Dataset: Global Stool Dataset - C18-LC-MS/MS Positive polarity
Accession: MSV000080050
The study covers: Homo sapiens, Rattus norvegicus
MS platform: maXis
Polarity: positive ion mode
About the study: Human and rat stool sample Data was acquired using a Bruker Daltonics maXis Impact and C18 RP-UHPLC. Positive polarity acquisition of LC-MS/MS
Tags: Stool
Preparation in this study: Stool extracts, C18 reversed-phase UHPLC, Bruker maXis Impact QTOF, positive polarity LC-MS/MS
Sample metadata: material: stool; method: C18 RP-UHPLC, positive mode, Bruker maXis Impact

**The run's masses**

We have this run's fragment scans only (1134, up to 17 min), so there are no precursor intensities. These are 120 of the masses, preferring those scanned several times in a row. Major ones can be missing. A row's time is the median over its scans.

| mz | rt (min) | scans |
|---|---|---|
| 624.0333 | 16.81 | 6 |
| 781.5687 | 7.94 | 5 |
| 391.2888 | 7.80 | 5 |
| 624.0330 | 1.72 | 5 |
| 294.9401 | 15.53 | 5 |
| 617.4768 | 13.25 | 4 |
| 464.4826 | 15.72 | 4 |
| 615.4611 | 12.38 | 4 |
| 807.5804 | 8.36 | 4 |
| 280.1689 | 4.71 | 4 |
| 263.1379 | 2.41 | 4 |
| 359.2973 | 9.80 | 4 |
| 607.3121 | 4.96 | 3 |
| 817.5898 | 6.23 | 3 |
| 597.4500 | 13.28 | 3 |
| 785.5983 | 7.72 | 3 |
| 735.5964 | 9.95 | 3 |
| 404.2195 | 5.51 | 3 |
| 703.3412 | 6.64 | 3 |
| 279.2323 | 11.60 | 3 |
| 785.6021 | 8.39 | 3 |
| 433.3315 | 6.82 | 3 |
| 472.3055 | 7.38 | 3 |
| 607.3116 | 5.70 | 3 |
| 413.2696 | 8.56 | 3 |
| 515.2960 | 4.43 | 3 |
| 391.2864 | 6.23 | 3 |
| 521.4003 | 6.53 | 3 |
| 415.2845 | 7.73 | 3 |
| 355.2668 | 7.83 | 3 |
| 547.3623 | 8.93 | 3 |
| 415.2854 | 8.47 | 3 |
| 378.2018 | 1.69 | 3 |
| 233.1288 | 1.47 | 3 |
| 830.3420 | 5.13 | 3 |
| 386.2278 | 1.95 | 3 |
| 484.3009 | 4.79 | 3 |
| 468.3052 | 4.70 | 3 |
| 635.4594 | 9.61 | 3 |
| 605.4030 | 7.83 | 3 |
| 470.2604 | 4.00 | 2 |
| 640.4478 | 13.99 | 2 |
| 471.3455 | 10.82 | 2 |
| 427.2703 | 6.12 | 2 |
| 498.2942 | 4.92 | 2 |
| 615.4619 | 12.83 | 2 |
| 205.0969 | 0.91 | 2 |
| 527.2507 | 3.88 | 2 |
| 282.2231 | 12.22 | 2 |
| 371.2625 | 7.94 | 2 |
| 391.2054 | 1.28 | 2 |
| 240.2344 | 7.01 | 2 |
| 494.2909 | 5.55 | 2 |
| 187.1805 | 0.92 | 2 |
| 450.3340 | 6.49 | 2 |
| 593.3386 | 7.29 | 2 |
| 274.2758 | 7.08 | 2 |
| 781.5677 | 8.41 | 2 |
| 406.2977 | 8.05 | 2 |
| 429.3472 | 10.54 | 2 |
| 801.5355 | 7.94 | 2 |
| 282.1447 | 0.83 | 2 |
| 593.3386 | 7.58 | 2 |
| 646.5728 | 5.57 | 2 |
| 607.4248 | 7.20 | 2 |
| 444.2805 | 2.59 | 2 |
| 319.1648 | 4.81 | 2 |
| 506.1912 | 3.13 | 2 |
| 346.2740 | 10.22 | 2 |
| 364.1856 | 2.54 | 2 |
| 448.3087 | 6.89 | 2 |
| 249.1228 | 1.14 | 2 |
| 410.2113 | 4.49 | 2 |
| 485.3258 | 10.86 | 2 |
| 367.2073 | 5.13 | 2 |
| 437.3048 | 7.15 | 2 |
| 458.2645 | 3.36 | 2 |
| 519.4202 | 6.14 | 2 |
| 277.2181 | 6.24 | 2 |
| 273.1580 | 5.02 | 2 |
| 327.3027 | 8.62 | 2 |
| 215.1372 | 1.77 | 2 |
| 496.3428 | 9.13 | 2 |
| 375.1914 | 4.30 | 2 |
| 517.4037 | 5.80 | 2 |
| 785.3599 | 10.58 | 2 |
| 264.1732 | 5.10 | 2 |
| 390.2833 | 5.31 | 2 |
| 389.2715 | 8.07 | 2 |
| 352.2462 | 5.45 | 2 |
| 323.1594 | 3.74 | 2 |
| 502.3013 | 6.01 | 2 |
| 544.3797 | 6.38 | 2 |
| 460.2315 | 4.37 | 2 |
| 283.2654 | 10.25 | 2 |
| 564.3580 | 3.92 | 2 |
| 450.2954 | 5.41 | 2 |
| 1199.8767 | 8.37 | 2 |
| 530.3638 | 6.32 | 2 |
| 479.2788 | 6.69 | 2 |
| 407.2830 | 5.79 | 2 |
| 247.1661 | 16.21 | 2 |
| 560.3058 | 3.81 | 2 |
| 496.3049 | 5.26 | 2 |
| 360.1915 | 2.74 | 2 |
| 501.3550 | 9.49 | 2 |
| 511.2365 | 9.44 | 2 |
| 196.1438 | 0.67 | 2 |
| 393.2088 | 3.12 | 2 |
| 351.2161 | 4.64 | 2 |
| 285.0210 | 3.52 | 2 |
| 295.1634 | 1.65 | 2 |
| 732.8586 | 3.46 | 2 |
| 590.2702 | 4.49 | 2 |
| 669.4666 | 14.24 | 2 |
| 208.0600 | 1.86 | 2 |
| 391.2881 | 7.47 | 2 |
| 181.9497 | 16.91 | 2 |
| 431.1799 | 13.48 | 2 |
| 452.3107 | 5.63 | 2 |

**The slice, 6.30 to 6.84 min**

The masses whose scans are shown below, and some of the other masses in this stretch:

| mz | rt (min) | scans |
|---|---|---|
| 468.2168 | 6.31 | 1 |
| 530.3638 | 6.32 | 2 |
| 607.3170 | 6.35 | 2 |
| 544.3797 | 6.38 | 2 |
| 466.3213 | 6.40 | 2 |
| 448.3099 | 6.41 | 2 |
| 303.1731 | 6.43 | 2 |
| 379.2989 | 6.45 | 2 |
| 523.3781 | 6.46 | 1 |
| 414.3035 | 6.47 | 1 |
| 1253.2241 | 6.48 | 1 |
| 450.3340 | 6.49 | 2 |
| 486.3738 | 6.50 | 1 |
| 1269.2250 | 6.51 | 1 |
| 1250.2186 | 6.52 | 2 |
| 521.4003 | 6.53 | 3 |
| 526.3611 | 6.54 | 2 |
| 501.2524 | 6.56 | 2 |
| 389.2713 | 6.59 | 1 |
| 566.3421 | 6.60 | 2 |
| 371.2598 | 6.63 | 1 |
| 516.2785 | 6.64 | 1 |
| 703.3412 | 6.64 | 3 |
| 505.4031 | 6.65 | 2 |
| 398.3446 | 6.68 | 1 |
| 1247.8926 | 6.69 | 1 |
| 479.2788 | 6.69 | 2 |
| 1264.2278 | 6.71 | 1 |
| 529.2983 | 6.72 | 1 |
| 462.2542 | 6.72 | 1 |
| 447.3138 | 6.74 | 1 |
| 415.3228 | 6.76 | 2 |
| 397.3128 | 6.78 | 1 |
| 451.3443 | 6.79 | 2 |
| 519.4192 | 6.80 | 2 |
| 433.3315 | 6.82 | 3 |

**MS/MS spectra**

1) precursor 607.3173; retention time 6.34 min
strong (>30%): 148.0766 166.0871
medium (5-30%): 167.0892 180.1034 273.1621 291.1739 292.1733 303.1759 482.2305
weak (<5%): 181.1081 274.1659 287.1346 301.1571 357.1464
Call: Assigned ions: 166.0871 C9H12NO2+, 148.0766 C9H10NO+. C33H43N4O7+; most likely C33H42N4O7 as [M+H]+. No structure assigned. Class: Tetrapyrroles and derivatives.

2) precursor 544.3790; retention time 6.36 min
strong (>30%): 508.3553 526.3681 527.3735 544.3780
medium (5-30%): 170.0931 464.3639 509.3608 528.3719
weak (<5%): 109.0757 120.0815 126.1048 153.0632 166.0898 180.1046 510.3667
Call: C31H50N3O5+; most likely C31H49N3O5 as [M+H]+. No structure assigned. Class: Steroids and steroid derivatives.
Chance of each structure for C31H49N3O5 [M+H]+:
  CC(CCC(=O)O)C1CCC2C3C(O)CC4CC(NC(Cc5cncn5C)C(=O)O)CCC4(C)C3CCC12C: 0.19
  CC(CCC(=O)NC(Cc1cncn1C)C(=O)O)C1CCC2C3CCC4CC(O)CCC4(C)C3CC(O)C12C (in silico): 0.10
  CC(CCC(=O)NC(Cc1cncn1C)C(=O)O)C1CCC2C3C(O)CC4CC(O)CCC4(C)C3CCC12C (in silico): 0.07
  none of these: 0.64

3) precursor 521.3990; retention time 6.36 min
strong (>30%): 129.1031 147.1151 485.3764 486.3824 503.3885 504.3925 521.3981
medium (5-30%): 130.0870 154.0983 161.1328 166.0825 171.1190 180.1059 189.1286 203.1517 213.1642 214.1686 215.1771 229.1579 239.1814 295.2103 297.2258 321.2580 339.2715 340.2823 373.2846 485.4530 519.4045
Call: Fragment formulas: 503.3885 C30H51N2O4+, 485.3764 C30H49N2O3+. [M+H]+ of C30H52N2O5: Lys-DCA, CC(CCC(=O)NC(CCCCN)C(=O)O)C1CCC2C3CCC4CC(O)CCC4(C)C3CC(O)C12C, or an isomer much like it.
Chance of each structure for C30H52N2O5 [M+H]+:
  Lys-DCA, CC(CCC(=O)NC(CCCCN)C(=O)O)C1CCC2C3CCC4CC(O)CCC4(C)C3CC(O)C12C: 0.14
  CC(CCC(=O)NCCCCC(N)C(=O)O)C1CCC2C3CCC4CC(O)CCC4(C)C3CC(O)C12C: 0.03
  none of these: 0.83

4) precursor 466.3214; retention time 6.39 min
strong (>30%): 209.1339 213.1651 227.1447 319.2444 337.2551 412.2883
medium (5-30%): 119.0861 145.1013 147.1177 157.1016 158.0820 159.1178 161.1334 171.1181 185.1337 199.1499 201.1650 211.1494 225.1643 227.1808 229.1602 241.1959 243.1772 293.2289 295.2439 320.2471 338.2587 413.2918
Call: Fragment formulas: 412.2883 C26H38NO3+, 337.2551 C24H33O+. [M+H]+ of C26H43NO6, probably glycocholic acid, CC(CCC(=O)NCC(=O)O)C1CCC2C3C(O)CC4CC(O)CCC4(C)C3CC(O)C12C.
Chance of each structure for C26H43NO6 [M+H]+:
  glycocholic acid, CC(CCC(=O)NCC(=O)O)C1CCC2C3C(O)CC4CC(O)CCC4(C)C3CC(O)C12C: 0.89
  none of these: 0.11

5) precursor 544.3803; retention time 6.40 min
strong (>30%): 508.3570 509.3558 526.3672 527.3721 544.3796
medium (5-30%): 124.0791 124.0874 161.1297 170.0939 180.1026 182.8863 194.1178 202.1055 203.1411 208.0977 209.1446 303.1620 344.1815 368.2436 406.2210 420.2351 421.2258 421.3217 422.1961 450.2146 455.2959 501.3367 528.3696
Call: C31H50N3O5+; most likely C31H49N3O5 as [M+H]+. No structure assigned. A better scan would help confirm this.
Chance of each structure for C31H49N3O5 [M+H]+:
  CC(CCC(=O)O)C1CCC2C3C(O)CC4CC(NC(Cc5cncn5C)C(=O)O)CCC4(C)C3CCC12C: 0.17
  CC(CCC(=O)NC(Cc1cncn1C)C(=O)O)C1CCC2C3CCC4CC(O)CCC4(C)C3CC(O)C12C (in silico): 0.09
  CC(CCC(=O)NC(Cc1cncn1C)C(=O)O)C1CCC2C3C(O)CC4CC(O)CCC4(C)C3CCC12C (in silico): 0.07
  none of these: 0.67

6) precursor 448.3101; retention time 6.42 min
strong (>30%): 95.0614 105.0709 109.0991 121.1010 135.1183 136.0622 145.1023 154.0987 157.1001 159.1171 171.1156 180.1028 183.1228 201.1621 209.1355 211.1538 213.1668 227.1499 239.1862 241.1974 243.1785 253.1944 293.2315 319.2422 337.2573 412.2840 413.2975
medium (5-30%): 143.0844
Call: Assigned product ions: 412.2840 C26H38NO3+, 319.2422 C24H31+, 241.1974 C18H25+, 159.1171 C12H15+, 145.1023 C11H13+, 121.1010 C9H13+. Ion formula probably C26H42NO5+.

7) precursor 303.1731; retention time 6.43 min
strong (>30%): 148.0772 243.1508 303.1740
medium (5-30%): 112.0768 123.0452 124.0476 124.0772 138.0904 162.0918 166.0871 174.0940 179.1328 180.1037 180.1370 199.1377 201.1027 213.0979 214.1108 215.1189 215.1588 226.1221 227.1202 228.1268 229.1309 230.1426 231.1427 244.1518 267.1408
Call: Fragments: 243.1508 C15H19N2O+, 148.0772 C9H10NO+, 112.0768 C6H10NO+. Ion formula probably C17H23N2O3+.

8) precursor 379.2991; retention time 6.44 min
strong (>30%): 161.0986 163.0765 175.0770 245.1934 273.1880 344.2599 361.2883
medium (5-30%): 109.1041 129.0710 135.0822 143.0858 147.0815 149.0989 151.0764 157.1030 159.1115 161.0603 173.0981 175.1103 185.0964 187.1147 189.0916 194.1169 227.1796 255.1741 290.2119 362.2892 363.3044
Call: Fragment formulas: 361.2883 C22H37N2O2+, 344.2599 C22H34NO2+. Ion formula probably C22H39N2O3+.

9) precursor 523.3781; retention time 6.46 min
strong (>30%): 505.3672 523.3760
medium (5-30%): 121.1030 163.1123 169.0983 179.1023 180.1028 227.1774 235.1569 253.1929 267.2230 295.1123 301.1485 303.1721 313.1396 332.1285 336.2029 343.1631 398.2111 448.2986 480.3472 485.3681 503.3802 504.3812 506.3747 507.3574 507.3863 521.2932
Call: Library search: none. Formula candidates: C29H51N2O6+, score 0.80. The first would be C29H50N2O6 as [M+H]+. Under C29H51N2O6+: peaks explained: 505.3672 C29H49N2O5+, 313.1396 C14H21N2O6+, 253.1929 C14H25N2O2+, 227.1774 C12H23N2O2+, 169.0983 C8H13N2O2+, 163.1123 C11H15O+. Mass differences fit H2O to 505.3672.

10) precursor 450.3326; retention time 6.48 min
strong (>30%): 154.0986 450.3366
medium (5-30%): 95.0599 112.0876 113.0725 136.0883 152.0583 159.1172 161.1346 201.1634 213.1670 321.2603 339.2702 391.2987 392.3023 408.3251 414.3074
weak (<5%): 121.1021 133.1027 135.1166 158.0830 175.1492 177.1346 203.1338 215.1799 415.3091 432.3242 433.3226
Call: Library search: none. No formula scored well. Low-mass fragments fit 159.1172 C12H15+, 135.1166 C10H15+, 121.1021 C9H13+, 95.0599 C5H7N2+.

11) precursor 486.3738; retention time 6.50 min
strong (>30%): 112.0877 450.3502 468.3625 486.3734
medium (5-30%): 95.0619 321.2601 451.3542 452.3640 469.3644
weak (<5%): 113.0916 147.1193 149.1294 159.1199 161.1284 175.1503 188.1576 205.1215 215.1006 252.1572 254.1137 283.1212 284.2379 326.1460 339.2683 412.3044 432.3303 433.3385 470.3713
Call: Fragment formulas: 468.3625 C29H46N3O2+, 450.3502 C29H44N3O+, 112.0877 C5H10N3+. C29H48N3O3+; most likely C29H47N3O3 as [M+H]+. No structure assigned. Class: Steroids and steroid derivatives.
Chance of each structure for C29H47N3O3 [M+H]+:
  CC(CCC(=O)NCCc1cnc[nH]1)C1CCC2C3CC(O)C4CC(O)CCC4(C)C3CCC12C (in silico): 0.10
  none of these: 0.90

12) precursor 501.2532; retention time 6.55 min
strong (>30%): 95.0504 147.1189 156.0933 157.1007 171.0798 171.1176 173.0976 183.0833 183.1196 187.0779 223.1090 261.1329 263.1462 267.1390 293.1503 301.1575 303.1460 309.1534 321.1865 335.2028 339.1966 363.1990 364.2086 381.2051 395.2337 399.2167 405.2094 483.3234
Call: Ion formula probably C28H37O8+. A better scan would help confirm this.

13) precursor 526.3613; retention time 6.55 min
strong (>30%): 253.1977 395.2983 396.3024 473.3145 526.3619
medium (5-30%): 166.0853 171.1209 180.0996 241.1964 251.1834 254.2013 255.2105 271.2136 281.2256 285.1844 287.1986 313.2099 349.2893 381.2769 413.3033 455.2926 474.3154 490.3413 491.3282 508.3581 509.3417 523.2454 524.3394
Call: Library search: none. No formula scored well.

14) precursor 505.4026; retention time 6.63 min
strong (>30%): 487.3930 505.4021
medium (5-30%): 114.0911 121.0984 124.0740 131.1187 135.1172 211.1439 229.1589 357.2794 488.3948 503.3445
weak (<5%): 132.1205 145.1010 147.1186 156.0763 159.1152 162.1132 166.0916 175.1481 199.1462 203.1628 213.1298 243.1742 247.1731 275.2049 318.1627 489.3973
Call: Fragment formulas: 487.3930 C30H51N2O3+, 131.1187 C6H15N2O+. Ion formula C30H53N2O4+; adduct and structure open. Class: Steroids and steroid derivatives.
Chance of each structure for C30H52N2O4 [M+H]+:
  N-epsilon-Lithocholyllysine, CC(CCC(=O)NCCCCC(N)C(=O)O)C1CCC2C3CCC4CC(O)CCC4(C)C3CCC12C: 0.05
  CC(=O)NCCCCNC(=O)CCC(C)C1CCC2C3CC(O)C4CC(O)CCC4(C)C3CCC12C (in silico): 0.04
  CC(CCC(=O)NCCCCCC(N)=O)C1CCC2C3C(O)CC4CC(O)CCC4(C)C3CCC12C: 0.04
  none of these: 0.87

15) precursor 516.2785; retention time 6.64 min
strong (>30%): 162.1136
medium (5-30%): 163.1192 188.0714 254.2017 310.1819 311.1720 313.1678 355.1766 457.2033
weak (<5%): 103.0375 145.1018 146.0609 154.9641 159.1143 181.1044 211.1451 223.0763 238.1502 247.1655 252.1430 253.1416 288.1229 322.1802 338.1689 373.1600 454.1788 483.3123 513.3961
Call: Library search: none. No formula scored well. Mass differences fit C3H9N to 457.2033. Low-mass fragments fit 162.1136 C7H16NO3+.

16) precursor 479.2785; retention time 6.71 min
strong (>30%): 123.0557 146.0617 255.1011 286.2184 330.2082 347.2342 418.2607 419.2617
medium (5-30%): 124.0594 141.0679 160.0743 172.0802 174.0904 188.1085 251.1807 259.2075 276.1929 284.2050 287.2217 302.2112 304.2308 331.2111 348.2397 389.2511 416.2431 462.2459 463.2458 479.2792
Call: Fragment formulas: 418.2607 C24H36NO5+, 347.2342 C20H31N2O3+, 330.2082 C20H28NO3+, 286.2184 C19H28NO+, 188.1085 C12H14NO+, 123.0557 C6H7N2O+. Ion formula C25H39N2O7+; adduct and structure open.

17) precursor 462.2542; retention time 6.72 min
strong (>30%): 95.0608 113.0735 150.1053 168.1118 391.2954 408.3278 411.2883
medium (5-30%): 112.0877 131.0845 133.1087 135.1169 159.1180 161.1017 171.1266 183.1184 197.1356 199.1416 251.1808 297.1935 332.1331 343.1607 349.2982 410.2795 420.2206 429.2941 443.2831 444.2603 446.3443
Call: Ion formula probably C25H36NO7+. This ion alone may not settle the call. Some main peaks are unassigned, so the spectrum may be mixed.

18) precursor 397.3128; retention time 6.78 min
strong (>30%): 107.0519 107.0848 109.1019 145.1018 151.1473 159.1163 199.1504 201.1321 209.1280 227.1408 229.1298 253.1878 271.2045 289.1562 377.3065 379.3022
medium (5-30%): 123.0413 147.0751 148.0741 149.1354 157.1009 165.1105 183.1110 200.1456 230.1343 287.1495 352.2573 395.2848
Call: Fragments: 379.3022 C27H39O+, 157.1009 C12H13+, 145.1018 C11H13+, 109.1019 C8H13+. Ion formula probably C27H41O2+. Some main peaks are unassigned, so the spectrum may be mixed.

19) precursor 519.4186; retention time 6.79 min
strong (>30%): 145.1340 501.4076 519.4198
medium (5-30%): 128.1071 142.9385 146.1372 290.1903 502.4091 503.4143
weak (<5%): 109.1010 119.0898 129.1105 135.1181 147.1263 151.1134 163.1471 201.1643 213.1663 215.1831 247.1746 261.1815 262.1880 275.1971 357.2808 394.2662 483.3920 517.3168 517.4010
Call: Assigned ions: 501.4076 C31H53N2O3+, 145.1340 C7H17N2O+, 128.1071 C7H14NO+. C31H55N2O4+; most likely C31H54N2O4 as [M+H]+. No structure assigned. Class: Steroids and steroid derivatives.
Chance of each structure for C31H54N2O4 [M+H]+:
  CC(=O)NCCCCCNC(=O)CCC(C)C1CCC2C3CCC4CC(O)CCC4(C)C3CC(O)C12C (in silico): 0.12
  none of these: 0.88

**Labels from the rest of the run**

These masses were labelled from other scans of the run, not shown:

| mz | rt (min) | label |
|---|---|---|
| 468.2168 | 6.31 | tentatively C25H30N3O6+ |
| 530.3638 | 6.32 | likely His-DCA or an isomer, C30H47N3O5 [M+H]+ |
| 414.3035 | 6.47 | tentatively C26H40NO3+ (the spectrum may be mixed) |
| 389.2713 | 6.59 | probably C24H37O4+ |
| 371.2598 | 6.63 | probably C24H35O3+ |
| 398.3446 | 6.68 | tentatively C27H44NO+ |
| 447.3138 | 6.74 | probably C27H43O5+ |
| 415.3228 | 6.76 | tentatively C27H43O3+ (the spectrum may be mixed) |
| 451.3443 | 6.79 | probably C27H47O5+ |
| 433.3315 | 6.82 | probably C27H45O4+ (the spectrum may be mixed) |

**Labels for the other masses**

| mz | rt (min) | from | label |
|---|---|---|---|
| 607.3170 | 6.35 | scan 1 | probably C33H42N4O7 [M+H]+ |
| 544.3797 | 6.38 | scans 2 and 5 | probably C31H49N3O5 [M+H]+ |
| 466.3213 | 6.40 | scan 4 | likely glycocholic acid, C26H43NO6 [M+H]+ |
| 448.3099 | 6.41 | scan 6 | tentatively C26H42NO5+ |
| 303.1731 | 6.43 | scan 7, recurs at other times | tentatively C17H23N2O3+ (perhaps background, or a peak's tail) |
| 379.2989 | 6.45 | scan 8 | tentatively C22H39N2O3+ |
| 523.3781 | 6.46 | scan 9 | no label |
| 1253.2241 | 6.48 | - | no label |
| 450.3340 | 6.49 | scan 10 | no label |
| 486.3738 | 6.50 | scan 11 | probably C29H47N3O3 [M+H]+ |
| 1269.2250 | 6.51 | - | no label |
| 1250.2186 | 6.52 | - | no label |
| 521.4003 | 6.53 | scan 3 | Lys-DCA or an isomer, C30H52N2O5 [M+H]+ |
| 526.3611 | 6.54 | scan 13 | no label |
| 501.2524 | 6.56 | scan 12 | tentatively C28H37O8+ |
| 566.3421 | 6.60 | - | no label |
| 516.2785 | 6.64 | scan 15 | no label |
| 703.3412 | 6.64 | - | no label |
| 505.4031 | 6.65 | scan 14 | C30H53N2O4+ |
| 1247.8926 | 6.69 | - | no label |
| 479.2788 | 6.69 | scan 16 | C25H39N2O7+ |
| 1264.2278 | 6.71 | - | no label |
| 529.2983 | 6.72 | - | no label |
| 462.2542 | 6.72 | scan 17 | tentatively C25H36NO7+ (the spectrum may be mixed) |
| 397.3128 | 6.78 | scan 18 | tentatively C27H41O2+ (the spectrum may be mixed) |
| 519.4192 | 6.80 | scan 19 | probably C31H54N2O4 [M+H]+ |